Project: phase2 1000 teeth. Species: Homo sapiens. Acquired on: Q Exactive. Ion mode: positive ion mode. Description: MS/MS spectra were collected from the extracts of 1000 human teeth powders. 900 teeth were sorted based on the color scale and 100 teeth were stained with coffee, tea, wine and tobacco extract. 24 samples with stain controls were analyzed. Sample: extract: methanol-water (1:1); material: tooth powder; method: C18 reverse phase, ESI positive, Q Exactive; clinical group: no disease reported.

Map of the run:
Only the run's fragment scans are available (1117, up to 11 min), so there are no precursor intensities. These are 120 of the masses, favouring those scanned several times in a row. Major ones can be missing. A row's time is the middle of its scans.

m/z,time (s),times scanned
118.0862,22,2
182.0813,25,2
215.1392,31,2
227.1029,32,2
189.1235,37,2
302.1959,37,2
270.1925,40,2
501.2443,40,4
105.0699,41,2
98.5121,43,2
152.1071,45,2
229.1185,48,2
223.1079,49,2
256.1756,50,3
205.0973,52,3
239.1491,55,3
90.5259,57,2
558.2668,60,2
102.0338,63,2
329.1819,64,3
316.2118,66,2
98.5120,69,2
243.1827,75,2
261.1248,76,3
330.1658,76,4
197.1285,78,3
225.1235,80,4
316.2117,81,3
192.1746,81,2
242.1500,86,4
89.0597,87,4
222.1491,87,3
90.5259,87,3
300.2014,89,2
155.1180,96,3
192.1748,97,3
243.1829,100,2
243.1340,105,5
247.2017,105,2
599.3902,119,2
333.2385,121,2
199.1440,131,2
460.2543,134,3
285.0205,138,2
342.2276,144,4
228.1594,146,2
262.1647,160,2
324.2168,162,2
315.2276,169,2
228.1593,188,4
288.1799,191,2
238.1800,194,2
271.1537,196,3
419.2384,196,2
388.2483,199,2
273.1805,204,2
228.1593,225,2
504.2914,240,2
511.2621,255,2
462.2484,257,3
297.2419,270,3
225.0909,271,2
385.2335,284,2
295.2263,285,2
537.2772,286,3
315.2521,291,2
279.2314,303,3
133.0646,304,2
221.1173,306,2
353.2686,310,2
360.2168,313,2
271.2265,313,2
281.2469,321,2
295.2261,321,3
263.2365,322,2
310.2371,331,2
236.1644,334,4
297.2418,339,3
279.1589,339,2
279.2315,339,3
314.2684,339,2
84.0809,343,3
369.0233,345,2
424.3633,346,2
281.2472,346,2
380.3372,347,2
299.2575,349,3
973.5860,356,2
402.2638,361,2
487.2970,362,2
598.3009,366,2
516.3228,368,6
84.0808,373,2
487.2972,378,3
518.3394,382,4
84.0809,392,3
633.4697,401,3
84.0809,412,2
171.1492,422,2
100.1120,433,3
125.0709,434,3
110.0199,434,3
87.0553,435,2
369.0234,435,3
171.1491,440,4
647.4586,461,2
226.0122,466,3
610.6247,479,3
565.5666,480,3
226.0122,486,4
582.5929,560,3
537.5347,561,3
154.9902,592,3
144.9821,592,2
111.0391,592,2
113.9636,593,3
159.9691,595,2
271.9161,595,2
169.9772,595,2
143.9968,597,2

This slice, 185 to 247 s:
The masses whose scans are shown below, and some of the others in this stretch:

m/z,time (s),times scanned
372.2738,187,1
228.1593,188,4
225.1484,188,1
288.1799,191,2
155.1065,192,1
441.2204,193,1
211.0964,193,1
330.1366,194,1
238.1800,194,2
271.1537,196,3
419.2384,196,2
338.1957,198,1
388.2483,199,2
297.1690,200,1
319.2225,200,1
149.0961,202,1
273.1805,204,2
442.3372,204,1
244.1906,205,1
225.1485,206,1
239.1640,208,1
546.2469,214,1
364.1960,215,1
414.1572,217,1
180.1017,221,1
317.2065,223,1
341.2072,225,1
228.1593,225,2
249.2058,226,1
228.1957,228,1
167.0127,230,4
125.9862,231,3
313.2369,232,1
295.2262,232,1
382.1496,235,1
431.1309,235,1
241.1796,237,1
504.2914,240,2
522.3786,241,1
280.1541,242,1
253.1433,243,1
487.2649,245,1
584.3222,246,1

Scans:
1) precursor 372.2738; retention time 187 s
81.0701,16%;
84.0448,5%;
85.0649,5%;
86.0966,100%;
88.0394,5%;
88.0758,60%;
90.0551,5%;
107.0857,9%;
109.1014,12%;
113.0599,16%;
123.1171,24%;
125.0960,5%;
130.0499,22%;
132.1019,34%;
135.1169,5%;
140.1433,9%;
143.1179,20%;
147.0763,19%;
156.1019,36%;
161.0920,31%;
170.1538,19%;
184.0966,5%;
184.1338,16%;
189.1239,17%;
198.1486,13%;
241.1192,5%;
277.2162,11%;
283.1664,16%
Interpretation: C20H38NO5+; most likely C20H37NO5 as [M+H]+. No structure assigned.
Candidates for C20H37NO5 [M+H]+, with the chance of each: 2-(pentadecanoylamino)pentanedioic acid, CCCCCCCCCCCCCCC(=O)NC(CCC(=O)O)C(=O)O (in silico): 0.13 | 2-(hexadecanoylamino)butanedioic acid, CCCCCCCCCCCCCCCC(=O)NC(CC(=O)O)C(=O)O: 0.04 | CC(C)CC(NC(=O)CCCCCCCCCCCCC(=O)O)C(=O)O (in silico): 0.04 | not listed: 0.79
Fragment ions: 277.2162 = C18H29O2+ | 198.1486 = C11H20NO2+ | 184.1338 = C10H18NO2+ | 184.0966 = C9H14NO3+ | 170.1538 = C10H20NO+ | 156.1019 = C8H14NO2+ | 140.1433 = C9H18N+ | 135.1169 = C10H15+ | 132.1019 = C6H14NO2+ | 130.0499 = C5H8NO3+ | 125.0960 = C8H13O+ | 123.1171 = C9H15+ | 113.0599 = C6H9O2+ | 109.1014 = C8H13+ | 107.0857 = C8H11+ | 90.0551 = C3H8NO2+ | 88.0758 = C4H10NO+ | 88.0394 = C3H6NO2+ | 86.0966 = C5H12N+ | 85.0649 = C5H9O+ | 84.0448 = C4H6NO+ | 81.0701 = C6H9+

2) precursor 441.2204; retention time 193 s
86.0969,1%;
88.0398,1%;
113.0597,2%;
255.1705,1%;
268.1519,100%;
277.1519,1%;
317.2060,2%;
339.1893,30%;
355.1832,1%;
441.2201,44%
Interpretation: C19H34N2NaO8+; most likely C19H34N2O8 as [M+Na]+. No structure assigned. Likely class: Carboxylic acids and derivatives.
Fragment ions: 441.2201 = C19H34N2NaO8+ precursor | 339.1893 = C15H28N2NaO5+ | 268.1519 = C12H23NNaO4+

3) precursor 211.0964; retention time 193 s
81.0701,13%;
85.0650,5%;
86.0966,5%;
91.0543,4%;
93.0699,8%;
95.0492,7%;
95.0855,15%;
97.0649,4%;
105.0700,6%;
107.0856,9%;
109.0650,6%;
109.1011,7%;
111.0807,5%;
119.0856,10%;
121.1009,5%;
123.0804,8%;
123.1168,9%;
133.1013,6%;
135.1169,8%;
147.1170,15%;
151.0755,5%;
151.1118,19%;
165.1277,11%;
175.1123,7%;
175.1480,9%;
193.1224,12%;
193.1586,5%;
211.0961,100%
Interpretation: Neutral losses: C2H4O2 to 151.0755. Small ions: 151.1118 C10H15O+, 135.1169 C10H15+, 133.1013 C10H13+, 123.1168 C9H15+, 123.0804 C8H11O+, 121.1009 C9H13+, 119.0856 C9H11+, 111.0807 C7H11O+, 109.1011 C8H13+, 109.0650 C7H9O+, 107.0856 C8H11+, 105.0700 C8H9+, 97.0649 C6H9O+, 95.0855 C7H11+, 95.0492 C6H7O+, 93.0699 C7H9+, 91.0543 C7H7+, 85.0650 C5H9O+, 81.0701 C6H9+.

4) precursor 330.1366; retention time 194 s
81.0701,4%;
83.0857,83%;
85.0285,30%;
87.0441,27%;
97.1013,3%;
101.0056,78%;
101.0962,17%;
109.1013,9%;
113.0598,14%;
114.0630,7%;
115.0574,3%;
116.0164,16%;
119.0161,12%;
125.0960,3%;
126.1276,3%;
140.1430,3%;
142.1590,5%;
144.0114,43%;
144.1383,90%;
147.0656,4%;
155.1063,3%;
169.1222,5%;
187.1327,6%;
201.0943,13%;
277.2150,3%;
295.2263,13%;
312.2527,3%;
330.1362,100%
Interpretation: Ion formula probably C15H24NO5S+.
Fragment ions: 330.1362 = C15H24NO5S+ precursor | 201.0943 = C10H17O2S+ | 187.1327 = C10H19O3+ | 169.1222 = C10H17O2+ | 144.1383 = C8H18NO+ | 144.0114 = C5H6NO2S+ | 142.1590 = C9H20N+ | 119.0161 = C4H7O2S+ | 116.0164 = C4H6NOS+ | 113.0598 = C6H9O2+ | 109.1013 = C8H13+ | 101.0962 = C6H13O+ | 101.0056 = C4H5OS+ | 87.0441 = C4H7O2+ | 85.0285 = C4H5O2+ | 83.0857 = C6H11+ | 81.0701 = C6H9+

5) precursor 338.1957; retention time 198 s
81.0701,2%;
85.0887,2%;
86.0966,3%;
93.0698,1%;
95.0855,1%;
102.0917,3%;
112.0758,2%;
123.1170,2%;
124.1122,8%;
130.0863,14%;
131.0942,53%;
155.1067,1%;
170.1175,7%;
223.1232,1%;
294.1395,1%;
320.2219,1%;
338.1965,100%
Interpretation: Ion formula probably C18H28NO5+. The call may need more than this one scan.
Fragment ions: 338.1965 = C18H28NO5+ precursor | 170.1175 = C9H16NO2+ | 130.0863 = C6H12NO2+ | 124.1122 = C8H14N+ | 102.0917 = C5H12NO+ | 86.0966 = C5H12N+

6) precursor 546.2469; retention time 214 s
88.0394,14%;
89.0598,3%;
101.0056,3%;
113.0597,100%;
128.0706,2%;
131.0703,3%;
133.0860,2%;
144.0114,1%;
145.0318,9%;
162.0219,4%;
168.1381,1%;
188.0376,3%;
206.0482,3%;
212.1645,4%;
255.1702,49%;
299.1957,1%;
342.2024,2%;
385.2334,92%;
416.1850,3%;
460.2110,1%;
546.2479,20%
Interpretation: Small ions: 113.0597 C6H9O2+, 88.0394 C3H6NO2+. Tentative formulas, best first: C24H40N3O9S+ 0.19.

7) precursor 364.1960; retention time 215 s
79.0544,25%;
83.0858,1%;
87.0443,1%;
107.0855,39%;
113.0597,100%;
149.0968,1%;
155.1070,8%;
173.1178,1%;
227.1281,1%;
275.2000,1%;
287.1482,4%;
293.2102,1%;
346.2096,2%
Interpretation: C16H30NO8+; most likely C16H26O8 as [M+NH4]+. No structure assigned. Likely class: Carboxylic acids and derivatives. A better scan would help confirm this.
Candidates for C16H26O8 [M+NH4]+, with the chance of each: 3,6,8-triacetyloxyoctyl acetate, CC(=O)OCCC(CCC(CCOC(C)=O)OC(C)=O)OC(C)=O: 0.16 | [6-acetyloxy-2,5-bis(acetyloxymethyl)hexyl] acetate, CC(=O)OCC(CCC(COC(C)=O)COC(C)=O)COC(C)=O: 0.06 | 2,7,8-triacetyloxyoctyl acetate, CC(=O)OCC(CCCCC(COC(C)=O)OC(C)=O)OC(C)=O: 0.03 | (3,5,6-triacetyloxy-2-methylheptyl) acetate, CC(=O)OCC(C)C(CC(OC(C)=O)C(C)OC(C)=O)OC(C)=O: 0.03 | not listed: 0.72
Fragment ions: 287.1482 = C14H23O6+ | 155.1070 = C9H15O2+ | 113.0597 = C6H9O2+ | 107.0855 = C8H11+ | 79.0544 = C6H7+

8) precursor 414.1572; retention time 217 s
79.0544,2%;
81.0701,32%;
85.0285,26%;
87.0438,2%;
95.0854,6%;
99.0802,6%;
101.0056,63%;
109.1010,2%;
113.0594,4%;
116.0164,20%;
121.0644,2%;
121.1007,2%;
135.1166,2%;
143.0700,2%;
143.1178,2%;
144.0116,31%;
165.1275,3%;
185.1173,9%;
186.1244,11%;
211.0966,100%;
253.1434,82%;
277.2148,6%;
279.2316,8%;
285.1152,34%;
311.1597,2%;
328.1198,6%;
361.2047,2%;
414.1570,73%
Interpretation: Neutral losses: C5H7NO3 to 285.1152. Small ions: 95.0854 C7H11+, 85.0285 C4H5O2+, 81.0701 C6H9+. Tentative formulas, best first: C19H28NO7S+ 0.33.

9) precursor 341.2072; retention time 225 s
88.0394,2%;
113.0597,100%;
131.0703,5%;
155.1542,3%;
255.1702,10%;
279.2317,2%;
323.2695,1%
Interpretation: Tentative formulas, best first: C17H29N2O5+ 0.79. The first would be C17H28N2O5 as [M+H]+. Under C17H29N2O5+: fragment formulas: 255.1702 C13H23N2O3+, 131.0703 C6H11O3+, 113.0597 C6H9O2+.

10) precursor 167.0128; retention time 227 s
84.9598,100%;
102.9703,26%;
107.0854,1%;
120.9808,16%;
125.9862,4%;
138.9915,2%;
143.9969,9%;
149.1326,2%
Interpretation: Likely inorganic or metal-containing ion.

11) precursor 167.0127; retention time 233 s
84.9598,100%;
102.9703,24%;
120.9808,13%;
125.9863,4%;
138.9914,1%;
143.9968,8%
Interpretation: Likely inorganic or metal-containing ion.

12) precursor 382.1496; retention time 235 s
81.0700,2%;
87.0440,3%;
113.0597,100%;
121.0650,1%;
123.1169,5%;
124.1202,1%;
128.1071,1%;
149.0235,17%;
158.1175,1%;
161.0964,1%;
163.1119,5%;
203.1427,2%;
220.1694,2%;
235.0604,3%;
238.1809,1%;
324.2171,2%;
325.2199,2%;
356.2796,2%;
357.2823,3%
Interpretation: C18H24NO8+; most likely C18H20O8 as [M+NH4]+. No structure assigned.
Candidates for C18H20O8 [M+NH4]+, with the chance of each: C=C(C)C(=O)OCCOC(=O)c1ccccc1C(=O)OCCOC(C)=O (in silico): 0.14 | not listed: 0.86
Fragment ions: 163.1119 = C11H15O+ | 149.0235 = C8H5O3+ | 123.1169 = C9H15+ | 113.0597 = C6H9O2+

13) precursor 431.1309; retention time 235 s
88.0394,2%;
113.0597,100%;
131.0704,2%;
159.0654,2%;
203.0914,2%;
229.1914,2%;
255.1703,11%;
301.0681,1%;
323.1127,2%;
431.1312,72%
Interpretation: Ion formula probably C20H24NaO9+.
Candidates for C20H24O9 [M+Na]+, with the chance of each: C=C(C)C(=O)OCCOC(=O)C1C2C=CC(O2)C1C(=O)OCCOC(=O)C(=C)C: 0.14 | C=C(C)C(=O)OCCOC(=O)CCC(=O)OC1C2CC3C1OC(=O)C3C2C(C)=O: 0.06 | not listed: 0.80
Fragment ions: 431.1312 = C20H24NaO9+ precursor | 113.0597 = C6H9O2+

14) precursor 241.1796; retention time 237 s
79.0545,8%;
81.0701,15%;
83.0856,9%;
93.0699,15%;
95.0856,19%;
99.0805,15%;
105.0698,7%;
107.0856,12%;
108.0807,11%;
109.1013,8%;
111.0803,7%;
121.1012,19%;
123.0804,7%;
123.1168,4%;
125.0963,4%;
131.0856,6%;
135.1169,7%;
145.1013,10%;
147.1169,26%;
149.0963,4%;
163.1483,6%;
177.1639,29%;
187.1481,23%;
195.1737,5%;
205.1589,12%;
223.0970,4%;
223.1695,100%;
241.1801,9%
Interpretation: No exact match. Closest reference: FA 18:2;O ([M+H]+ 297.2424), shifted by -56.0626 (-C4H8). So [M+H]+ of C14H24O3. Likely change: C4H8 fewer (shorter chain). Treat the relationship as a lead only.
Fragment ions: 241.1801 = C14H25O3+ precursor | 223.1695 = C14H23O2+ | 205.1589 = C14H21O+ | 195.1737 = C13H23O+ | 187.1481 = C14H19+ | 177.1639 = C13H21+ | 163.1483 = C12H19+ | 147.1169 = C11H15+ | 145.1013 = C11H13+ | 135.1169 = C10H15+ | 131.0856 = C10H11+ | 125.0963 = C8H13O+ | 123.1168 = C9H15+ | 123.0804 = C8H11O+ | 121.1012 = C9H13+ | 111.0803 = C7H11O+ | 109.1013 = C8H13+ | 107.0856 = C8H11+ | 105.0698 = C8H9+ | 99.0805 = C6H11O+ | 95.0856 = C7H11+ | 93.0699 = C7H9+ | 83.0856 = C6H11+ | 81.0701 = C6H9+ | 79.0545 = C6H7+

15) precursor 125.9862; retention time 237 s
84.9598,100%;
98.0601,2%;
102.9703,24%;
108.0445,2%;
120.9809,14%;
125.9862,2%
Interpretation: Probably not a sample metabolite as such: calcium adduct ion, CaC3H4NO2+.

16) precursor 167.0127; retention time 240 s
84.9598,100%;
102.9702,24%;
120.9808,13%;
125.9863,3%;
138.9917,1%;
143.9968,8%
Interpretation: Likely inorganic or metal-containing ion.

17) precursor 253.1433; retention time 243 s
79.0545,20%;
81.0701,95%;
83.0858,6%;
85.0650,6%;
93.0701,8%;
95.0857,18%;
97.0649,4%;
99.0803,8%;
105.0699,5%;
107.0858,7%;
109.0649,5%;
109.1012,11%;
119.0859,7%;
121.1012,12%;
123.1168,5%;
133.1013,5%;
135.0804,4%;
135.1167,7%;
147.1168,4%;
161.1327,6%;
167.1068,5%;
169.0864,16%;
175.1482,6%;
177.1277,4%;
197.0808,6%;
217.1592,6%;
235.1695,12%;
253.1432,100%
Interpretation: The ion is C14H21O4+.
Fragment ions: 253.1432 = C14H21O4+ precursor | 197.0808 = C10H13O4+ | 177.1277 = C12H17O+ | 175.1482 = C13H19+ | 169.0864 = C9H13O3+ | 167.1068 = C10H15O2+ | 161.1327 = C12H17+ | 147.1168 = C11H15+ | 135.1167 = C10H15+ | 135.0804 = C9H11O+ | 133.1013 = C10H13+ | 123.1168 = C9H15+ | 121.1012 = C9H13+ | 119.0859 = C9H11+ | 109.1012 = C8H13+ | 109.0649 = C7H9O+ | 107.0858 = C8H11+ | 105.0699 = C8H9+ | 99.0803 = C6H11O+ | 97.0649 = C6H9O+ | 95.0857 = C7H11+ | 93.0701 = C7H9+ | 85.0650 = C5H9O+ | 83.0858 = C6H11+ | 81.0701 = C6H9+ | 79.0545 = C6H7+

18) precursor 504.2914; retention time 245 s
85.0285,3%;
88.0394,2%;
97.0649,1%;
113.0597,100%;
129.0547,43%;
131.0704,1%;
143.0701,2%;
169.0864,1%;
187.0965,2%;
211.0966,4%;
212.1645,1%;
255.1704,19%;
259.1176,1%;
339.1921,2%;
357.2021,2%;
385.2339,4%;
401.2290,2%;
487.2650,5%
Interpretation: C23H42N3O9+; most likely C23H38N2O9 as [M+NH4]+. No structure assigned. Likely class: Carboxylic acids and derivatives.
Fragment ions: 487.2650 = C23H39N2O9+ | 385.2339 = C19H33N2O6+ | 255.1704 = C13H23N2O3+ | 129.0547 = C6H9O3+ | 113.0597 = C6H9O2+

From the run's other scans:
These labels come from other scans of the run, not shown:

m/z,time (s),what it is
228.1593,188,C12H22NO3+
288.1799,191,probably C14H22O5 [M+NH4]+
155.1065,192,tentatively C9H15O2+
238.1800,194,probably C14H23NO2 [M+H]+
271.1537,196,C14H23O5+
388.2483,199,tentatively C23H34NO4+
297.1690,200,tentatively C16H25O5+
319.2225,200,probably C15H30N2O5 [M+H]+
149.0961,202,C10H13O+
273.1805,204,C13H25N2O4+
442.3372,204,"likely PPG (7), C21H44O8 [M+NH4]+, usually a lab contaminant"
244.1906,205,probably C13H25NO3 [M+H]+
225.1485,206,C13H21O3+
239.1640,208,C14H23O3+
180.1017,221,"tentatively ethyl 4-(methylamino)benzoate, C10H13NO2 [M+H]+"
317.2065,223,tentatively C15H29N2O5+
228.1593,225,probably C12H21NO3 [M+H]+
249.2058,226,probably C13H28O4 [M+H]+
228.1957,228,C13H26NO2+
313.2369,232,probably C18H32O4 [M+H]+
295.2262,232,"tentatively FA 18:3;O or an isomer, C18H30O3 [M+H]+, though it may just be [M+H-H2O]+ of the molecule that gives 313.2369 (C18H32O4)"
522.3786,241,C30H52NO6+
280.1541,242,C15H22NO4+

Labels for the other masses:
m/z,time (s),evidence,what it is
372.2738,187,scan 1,probably C20H37NO5 [M+H]+
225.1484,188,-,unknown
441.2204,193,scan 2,probably C19H34N2O8 [M+Na]+
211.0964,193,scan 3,unknown
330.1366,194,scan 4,tentatively C15H24NO5S+
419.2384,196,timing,probably [M+H]+ of the molecule that gives 441.2204 (C19H34N2O8)
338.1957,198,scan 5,tentatively C18H28NO5+
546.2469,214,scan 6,unknown
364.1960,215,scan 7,probably C16H26O8 [M+NH4]+
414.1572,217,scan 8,unknown
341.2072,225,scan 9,unknown
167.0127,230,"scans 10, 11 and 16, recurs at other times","probably an inorganic or metal-containing ion (perhaps background, or a peak's tail)"
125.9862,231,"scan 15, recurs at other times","probably a calcium adduct ion (perhaps background, or a peak's tail)"
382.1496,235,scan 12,probably C18H20O8 [M+NH4]+
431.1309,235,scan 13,tentatively C20H24NaO9+
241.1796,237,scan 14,probably C14H24O3 [M+H]+
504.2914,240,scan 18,probably C23H38N2O9 [M+NH4]+
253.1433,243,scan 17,C14H21O4+
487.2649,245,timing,probably [M+H]+ of the molecule that gives 504.2914 (C23H38N2O9)
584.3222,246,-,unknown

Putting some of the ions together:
- At 193 s, 2 masses probably come from one molecule, C19H34N2O8: 441.2204 [M+Na]+ and 419.2384 [M+H]+.
- At 240 s, 2 masses probably come from one molecule, C23H38N2O9: 504.2914 [M+NH4]+ and 487.2649 [M+H]+.